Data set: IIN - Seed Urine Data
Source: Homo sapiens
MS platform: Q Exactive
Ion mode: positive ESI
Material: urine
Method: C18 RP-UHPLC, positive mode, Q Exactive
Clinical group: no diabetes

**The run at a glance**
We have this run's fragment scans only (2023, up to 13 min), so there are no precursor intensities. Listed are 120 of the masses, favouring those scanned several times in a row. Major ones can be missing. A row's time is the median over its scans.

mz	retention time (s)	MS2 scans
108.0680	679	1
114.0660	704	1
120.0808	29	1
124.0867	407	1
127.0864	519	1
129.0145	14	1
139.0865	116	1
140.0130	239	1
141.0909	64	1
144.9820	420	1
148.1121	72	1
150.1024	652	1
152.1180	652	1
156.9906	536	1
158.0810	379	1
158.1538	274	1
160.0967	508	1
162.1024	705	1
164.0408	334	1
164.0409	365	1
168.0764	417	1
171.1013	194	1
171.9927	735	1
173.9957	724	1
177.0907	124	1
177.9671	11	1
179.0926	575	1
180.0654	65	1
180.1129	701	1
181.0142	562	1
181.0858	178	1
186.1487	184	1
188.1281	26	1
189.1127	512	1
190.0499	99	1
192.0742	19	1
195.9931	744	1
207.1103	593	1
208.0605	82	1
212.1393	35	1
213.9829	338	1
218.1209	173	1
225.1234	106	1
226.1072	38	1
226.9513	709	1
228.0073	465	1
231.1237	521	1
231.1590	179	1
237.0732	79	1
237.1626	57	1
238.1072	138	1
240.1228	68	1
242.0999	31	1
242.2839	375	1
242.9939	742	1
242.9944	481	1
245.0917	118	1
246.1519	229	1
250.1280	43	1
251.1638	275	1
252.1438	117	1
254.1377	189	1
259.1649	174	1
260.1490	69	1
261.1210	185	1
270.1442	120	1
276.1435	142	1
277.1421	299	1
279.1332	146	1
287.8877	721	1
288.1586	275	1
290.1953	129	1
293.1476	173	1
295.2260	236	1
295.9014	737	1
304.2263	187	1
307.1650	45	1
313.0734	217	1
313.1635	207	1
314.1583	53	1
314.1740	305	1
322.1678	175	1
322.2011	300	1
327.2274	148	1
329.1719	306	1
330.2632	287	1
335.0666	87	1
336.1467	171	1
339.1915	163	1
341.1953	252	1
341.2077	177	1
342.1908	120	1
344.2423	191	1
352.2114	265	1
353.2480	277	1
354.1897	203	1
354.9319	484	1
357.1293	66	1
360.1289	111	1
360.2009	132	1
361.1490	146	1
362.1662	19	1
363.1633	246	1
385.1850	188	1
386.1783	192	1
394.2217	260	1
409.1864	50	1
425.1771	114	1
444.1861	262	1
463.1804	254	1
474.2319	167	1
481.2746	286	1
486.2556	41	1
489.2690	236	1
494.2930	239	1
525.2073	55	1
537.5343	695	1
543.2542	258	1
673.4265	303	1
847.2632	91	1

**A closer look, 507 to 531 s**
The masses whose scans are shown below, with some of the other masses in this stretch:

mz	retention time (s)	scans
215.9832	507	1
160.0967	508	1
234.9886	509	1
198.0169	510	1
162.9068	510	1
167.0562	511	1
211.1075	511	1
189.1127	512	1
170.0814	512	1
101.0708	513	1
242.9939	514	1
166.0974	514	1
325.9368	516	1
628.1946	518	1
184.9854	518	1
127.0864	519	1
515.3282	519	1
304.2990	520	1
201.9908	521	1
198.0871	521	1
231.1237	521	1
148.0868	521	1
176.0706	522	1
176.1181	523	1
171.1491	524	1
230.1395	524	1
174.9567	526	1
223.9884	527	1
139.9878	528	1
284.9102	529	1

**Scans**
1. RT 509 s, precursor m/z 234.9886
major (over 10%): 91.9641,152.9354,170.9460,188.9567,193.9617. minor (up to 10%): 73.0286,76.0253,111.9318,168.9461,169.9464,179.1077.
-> Likely inorganic or metal-containing ion.

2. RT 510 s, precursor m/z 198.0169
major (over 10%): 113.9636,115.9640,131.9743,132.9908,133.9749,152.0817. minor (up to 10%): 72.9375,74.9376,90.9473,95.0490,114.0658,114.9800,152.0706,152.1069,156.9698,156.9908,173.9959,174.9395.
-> Likely inorganic or metal-containing ion.

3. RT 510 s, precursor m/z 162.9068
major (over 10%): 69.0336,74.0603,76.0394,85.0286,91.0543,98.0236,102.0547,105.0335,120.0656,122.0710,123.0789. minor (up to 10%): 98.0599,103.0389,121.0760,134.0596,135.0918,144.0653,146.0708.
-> Unknown.

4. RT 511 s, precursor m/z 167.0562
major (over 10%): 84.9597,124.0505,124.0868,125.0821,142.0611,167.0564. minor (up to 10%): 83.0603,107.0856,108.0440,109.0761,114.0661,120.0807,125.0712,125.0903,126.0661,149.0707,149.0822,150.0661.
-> Likely formula C6H6N4O2 ([M+H]+, ion C6H7N4O2+).

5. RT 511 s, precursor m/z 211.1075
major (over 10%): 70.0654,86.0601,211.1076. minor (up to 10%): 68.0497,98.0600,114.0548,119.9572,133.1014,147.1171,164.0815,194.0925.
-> Tentatively Cyclic-Pro-hyp, O=C1C2CC(O)CN2C(=O)C2CCCN12 or a related isomer (C10H14N2O3, [M+H]+). Class: Carboxylic acids and derivatives.
Peak assignments:
- 70.0654 C4H8N+
- 86.0601 C4H8NO+
- 98.0600 C5H8NO+
- 114.0548 C5H8NO2+ (C5H7NO lost)
- 211.1076 precursor

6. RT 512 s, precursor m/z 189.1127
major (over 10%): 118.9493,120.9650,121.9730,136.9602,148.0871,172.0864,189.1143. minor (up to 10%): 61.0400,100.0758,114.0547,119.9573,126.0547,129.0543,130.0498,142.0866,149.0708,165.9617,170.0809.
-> Likely inorganic or metal-containing ion. A better scan would help confirm this.

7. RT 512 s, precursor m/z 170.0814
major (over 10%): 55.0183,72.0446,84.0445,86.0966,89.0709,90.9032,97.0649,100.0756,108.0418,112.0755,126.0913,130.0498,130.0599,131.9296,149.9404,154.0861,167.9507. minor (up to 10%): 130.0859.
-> Ion formula probably C8H12NO3+.
Structure candidates for C8H11NO3 [M+H]+, most likely first:
- prop-2-enyl (2S)-5-oxopyrrolidine-2-carboxylate, C=CCOC(=O)C1CCC(=O)N1 (0.11)
- not listed (0.89)
Peak assignments:
- 55.0183 C3H3O+
- 72.0446 C3H6NO+ (C5H6O2 lost)
- 84.0445 C4H6NO+ (C4H6O2 lost)
- 86.0966 C5H12N+ (C3O3 lost)
- 97.0649 C6H9O+ (C2H3NO2 lost)
- 100.0756 C5H10NO+ (C3H2O2 lost)
- 112.0755 C6H10NO+ (C2H2O2 lost)
- 126.0913 C7H12NO+ (CO2 lost)
- 130.0498 C5H8NO3+ (C3H4 lost)

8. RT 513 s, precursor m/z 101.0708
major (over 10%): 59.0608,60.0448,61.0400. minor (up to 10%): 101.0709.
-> Ion formula probably C4H9N2O+.
Peak assignments:
- 59.0608 C2H7N2+ (C2H2O lost)
- 60.0448 C2H6NO+ (C2H3N lost)
- 101.0709 precursor

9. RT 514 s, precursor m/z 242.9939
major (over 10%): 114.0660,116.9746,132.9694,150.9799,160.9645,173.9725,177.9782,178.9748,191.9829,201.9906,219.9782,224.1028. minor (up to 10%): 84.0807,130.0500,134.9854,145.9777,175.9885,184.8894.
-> Likely inorganic or metal-containing ion.

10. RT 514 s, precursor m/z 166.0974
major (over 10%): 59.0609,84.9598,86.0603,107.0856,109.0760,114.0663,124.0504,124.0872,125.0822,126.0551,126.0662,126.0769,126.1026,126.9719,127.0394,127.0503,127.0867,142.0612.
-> Ion formula probably C8H12N3O+.
Peak assignments:
- 59.0609 C2H7N2+
- 86.0603 C4H8NO+ (C4H4N2 lost)
- 109.0760 C6H9N2+ (C2H3NO lost)
- 114.0663 C4H8N3O+ (C4H4 lost)
- 124.0504 C5H6N3O+ (C3H6 lost)
- 124.0872 C6H10N3+ (C2H2O lost)
- 126.0662 C5H8N3O+ (C3H4 lost)
- 127.0867 C6H11N2O+ (C2HN lost)

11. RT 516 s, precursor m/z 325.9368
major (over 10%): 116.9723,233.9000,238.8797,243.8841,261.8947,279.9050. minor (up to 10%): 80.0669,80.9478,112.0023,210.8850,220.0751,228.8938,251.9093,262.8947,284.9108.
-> Likely inorganic or metal-containing ion.

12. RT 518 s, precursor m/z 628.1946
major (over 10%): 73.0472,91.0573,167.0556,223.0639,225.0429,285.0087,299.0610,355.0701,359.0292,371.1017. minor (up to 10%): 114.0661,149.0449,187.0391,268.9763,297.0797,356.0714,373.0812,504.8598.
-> Likely siloxane background ion.

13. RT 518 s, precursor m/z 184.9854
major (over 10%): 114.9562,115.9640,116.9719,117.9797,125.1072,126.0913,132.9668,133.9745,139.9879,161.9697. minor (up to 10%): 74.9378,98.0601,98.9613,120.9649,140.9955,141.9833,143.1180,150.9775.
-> Likely inorganic or metal-containing ion.

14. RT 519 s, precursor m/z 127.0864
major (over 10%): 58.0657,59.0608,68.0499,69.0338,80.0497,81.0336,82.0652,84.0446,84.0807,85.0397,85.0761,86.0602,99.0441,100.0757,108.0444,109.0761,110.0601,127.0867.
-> The ion is C6H11N2O+.
Peak assignments:
- 58.0657 C3H8N+ (C3H3NO lost)
- 59.0608 C2H7N2+ (C4H4O lost)
- 68.0499 C4H6N+ (C2H5NO lost)
- 69.0338 C4H5O+ (C2H6N2 lost)
- 80.0497 C5H6N+ (CH5NO lost)
- 81.0336 C5H5O+ (CH6N2 lost)
- 82.0652 C5H8N+ (CH3NO lost)
- 84.0446 C4H6NO+ (C2H5N lost)
- 84.0807 C5H10N+ (HNCO lost)
- 85.0397 C3H5N2O+ (C3H6 lost)
- 85.0761 C4H9N2+ (C2H2O lost)
- 86.0602 C4H8NO+ (C2H3N lost)
- 100.0757 C5H10NO+ (HCN lost)
- 109.0761 C6H9N2+ (H2O lost)
- 110.0601 C6H8NO+ (NH3 lost)
- 127.0867 precursor

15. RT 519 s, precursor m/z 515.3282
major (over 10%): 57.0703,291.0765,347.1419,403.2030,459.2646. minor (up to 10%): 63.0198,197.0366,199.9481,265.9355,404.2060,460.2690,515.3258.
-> Likely formula C31H47O4P ([M+H]+, ion C31H48O4P+).
Peak assignments:
- 57.0703 C4H9+
- 197.0366 C9H10O3P+
- 347.1419 C19H24O4P+
- 403.2030 C23H32O4P+
- 459.2646 C27H40O4P+ (C4H8 lost)
- 515.3258 precursor

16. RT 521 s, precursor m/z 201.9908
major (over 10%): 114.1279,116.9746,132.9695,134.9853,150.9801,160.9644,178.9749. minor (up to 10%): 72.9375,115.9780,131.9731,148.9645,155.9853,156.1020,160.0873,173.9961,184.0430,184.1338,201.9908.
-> Likely inorganic or metal-containing ion.

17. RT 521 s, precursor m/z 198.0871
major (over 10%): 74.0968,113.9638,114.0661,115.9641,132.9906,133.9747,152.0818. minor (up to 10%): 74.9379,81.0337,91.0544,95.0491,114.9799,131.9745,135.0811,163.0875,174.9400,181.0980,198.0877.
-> Ion formula probably C8H12N3O3+. The call may need more than this one scan. Much of the strong signal is not assigned to this ion.

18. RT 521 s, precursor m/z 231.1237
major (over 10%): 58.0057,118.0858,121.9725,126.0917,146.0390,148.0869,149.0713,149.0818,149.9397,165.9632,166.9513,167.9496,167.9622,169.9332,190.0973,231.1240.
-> Ion formula probably C12H15N4O+. The call may need more than this one scan.

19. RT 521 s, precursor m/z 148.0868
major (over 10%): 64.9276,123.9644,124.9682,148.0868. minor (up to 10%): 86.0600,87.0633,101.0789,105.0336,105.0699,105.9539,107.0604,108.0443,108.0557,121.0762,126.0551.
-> The ion is C8H10N3+. This ion alone may not settle the call. Much of the strong signal is not assigned to this ion.

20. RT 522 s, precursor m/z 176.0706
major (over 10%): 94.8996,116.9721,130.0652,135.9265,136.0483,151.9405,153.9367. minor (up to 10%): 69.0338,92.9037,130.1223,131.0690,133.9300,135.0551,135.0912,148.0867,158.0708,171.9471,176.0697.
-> [M+H]+ of C10H9NO2; best candidate, uncertain: Indole-3-acetic acid, O=C(O)Cc1c[nH]c2ccccc12.

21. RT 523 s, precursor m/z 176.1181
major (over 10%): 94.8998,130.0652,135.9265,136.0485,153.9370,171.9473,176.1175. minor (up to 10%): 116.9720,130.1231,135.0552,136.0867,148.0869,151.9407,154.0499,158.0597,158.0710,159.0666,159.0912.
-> Ion formula probably C10H14N3+.

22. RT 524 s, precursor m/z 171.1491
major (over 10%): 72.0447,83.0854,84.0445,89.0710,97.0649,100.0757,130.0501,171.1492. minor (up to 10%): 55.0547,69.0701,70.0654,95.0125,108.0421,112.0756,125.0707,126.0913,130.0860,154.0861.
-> Tentatively 3-Cyclohexyl-1,1-dimethylurea, CN(C)C(=O)NC1CCCCC1 or a related isomer (C9H18N2O, [M+H]+).
Structure candidates for C9H18N2O [M+H]+, most likely first:
- 3-Cyclohexyl-1,1-dimethylurea, CN(C)C(=O)NC1CCCCC1 (0.44)
- not listed (0.56)
Peak assignments:
- 55.0547 C4H7+
- 69.0701 C5H9+
- 70.0654 C4H8N+
- 72.0447 C3H6NO+ (C6H13N lost)
- 83.0854 C6H11+ (C3H8N2O lost)
- 84.0445 C4H6NO+ (C5H13N lost)
- 89.0710 C3H9N2O+ (C6H10 lost)
- 97.0649 C6H9O+ (C3H10N2 lost)
- 100.0757 C5H10NO+ (C4H9N lost)
- 112.0756 C6H10NO+ (C3H9N lost)
- 126.0913 C7H12NO+ (C2H7N lost)
- 171.1492 precursor

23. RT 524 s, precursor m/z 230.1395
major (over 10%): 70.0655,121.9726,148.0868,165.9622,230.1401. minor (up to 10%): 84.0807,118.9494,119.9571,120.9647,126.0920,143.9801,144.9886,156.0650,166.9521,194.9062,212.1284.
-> Mass differences fit H2O to 212.1284, C6H10O4 to 84.0807. By mass alone: 148.0868 C8H10N3+, 126.0920 C7H12NO+, 84.0807 C5H10N+, 70.0655 C4H8N+.

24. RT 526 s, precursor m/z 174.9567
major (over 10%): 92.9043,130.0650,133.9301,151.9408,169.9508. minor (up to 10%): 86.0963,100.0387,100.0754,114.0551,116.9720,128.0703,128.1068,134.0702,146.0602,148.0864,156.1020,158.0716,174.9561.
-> Likely inorganic or metal-containing ion. A better scan would help confirm this.

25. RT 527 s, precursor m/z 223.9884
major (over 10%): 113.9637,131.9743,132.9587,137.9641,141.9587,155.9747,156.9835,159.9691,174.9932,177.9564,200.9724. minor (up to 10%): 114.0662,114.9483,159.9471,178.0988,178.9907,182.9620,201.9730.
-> Likely inorganic or metal-containing ion.

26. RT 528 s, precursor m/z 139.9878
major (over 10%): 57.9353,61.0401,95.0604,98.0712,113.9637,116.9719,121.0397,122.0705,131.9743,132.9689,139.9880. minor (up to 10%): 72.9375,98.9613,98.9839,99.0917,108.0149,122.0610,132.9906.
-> Likely inorganic or metal-containing ion. A better scan would help confirm this.

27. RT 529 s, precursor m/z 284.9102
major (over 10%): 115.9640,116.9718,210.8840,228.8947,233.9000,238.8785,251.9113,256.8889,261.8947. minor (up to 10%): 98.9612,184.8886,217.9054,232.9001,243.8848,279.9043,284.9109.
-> Likely inorganic or metal-containing ion.

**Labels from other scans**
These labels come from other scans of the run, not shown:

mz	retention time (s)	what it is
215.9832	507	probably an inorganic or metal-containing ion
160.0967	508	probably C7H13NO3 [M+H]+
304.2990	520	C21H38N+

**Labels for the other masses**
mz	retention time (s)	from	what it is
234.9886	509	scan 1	probably an inorganic or metal-containing ion
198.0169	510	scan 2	probably an inorganic or metal-containing ion
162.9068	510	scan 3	unlabelled
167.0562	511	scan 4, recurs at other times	probably C6H6N4O2 [M+H]+ (perhaps background, or a peak's tail)
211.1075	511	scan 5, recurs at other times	tentatively Cyclic-Pro-hyp or an isomer, C10H14N2O3 [M+H]+ (perhaps background, or a peak's tail)
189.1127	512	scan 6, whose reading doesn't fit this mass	unlabelled
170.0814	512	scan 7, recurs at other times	tentatively C8H12NO3+ (perhaps background, or a peak's tail)
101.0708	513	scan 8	tentatively C4H9N2O+
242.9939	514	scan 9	probably an inorganic or metal-containing ion
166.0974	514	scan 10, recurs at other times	tentatively C8H12N3O+ (perhaps background, or a peak's tail)
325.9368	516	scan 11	probably an inorganic or metal-containing ion
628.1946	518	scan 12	probably a siloxane background ion
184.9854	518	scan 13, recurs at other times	probably an inorganic or metal-containing ion (perhaps background, or a peak's tail)
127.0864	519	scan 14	C6H11N2O+
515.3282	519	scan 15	probably C31H47O4P [M+H]+
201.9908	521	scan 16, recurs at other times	probably an inorganic or metal-containing ion (perhaps background, or a peak's tail)
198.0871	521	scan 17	tentatively C8H12N3O3+ (the spectrum may be mixed)
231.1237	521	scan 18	tentatively C12H15N4O+
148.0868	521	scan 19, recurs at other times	probably C8H10N3+ (the spectrum may be mixed) (perhaps background, or a peak's tail)
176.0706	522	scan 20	tentatively Indole-3-acetic acid, C10H9NO2 [M+H]+
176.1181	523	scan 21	tentatively C10H14N3+
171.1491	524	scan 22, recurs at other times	tentatively 3-Cyclohexyl-1,1-dimethylurea or an isomer, C9H18N2O [M+H]+ (perhaps background, or a peak's tail)
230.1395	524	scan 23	unlabelled
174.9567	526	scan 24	probably an inorganic or metal-containing ion
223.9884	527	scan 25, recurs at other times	probably an inorganic or metal-containing ion (perhaps background, or a peak's tail)
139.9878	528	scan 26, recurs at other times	probably an inorganic or metal-containing ion (perhaps background, or a peak's tail)
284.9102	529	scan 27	probably an inorganic or metal-containing ion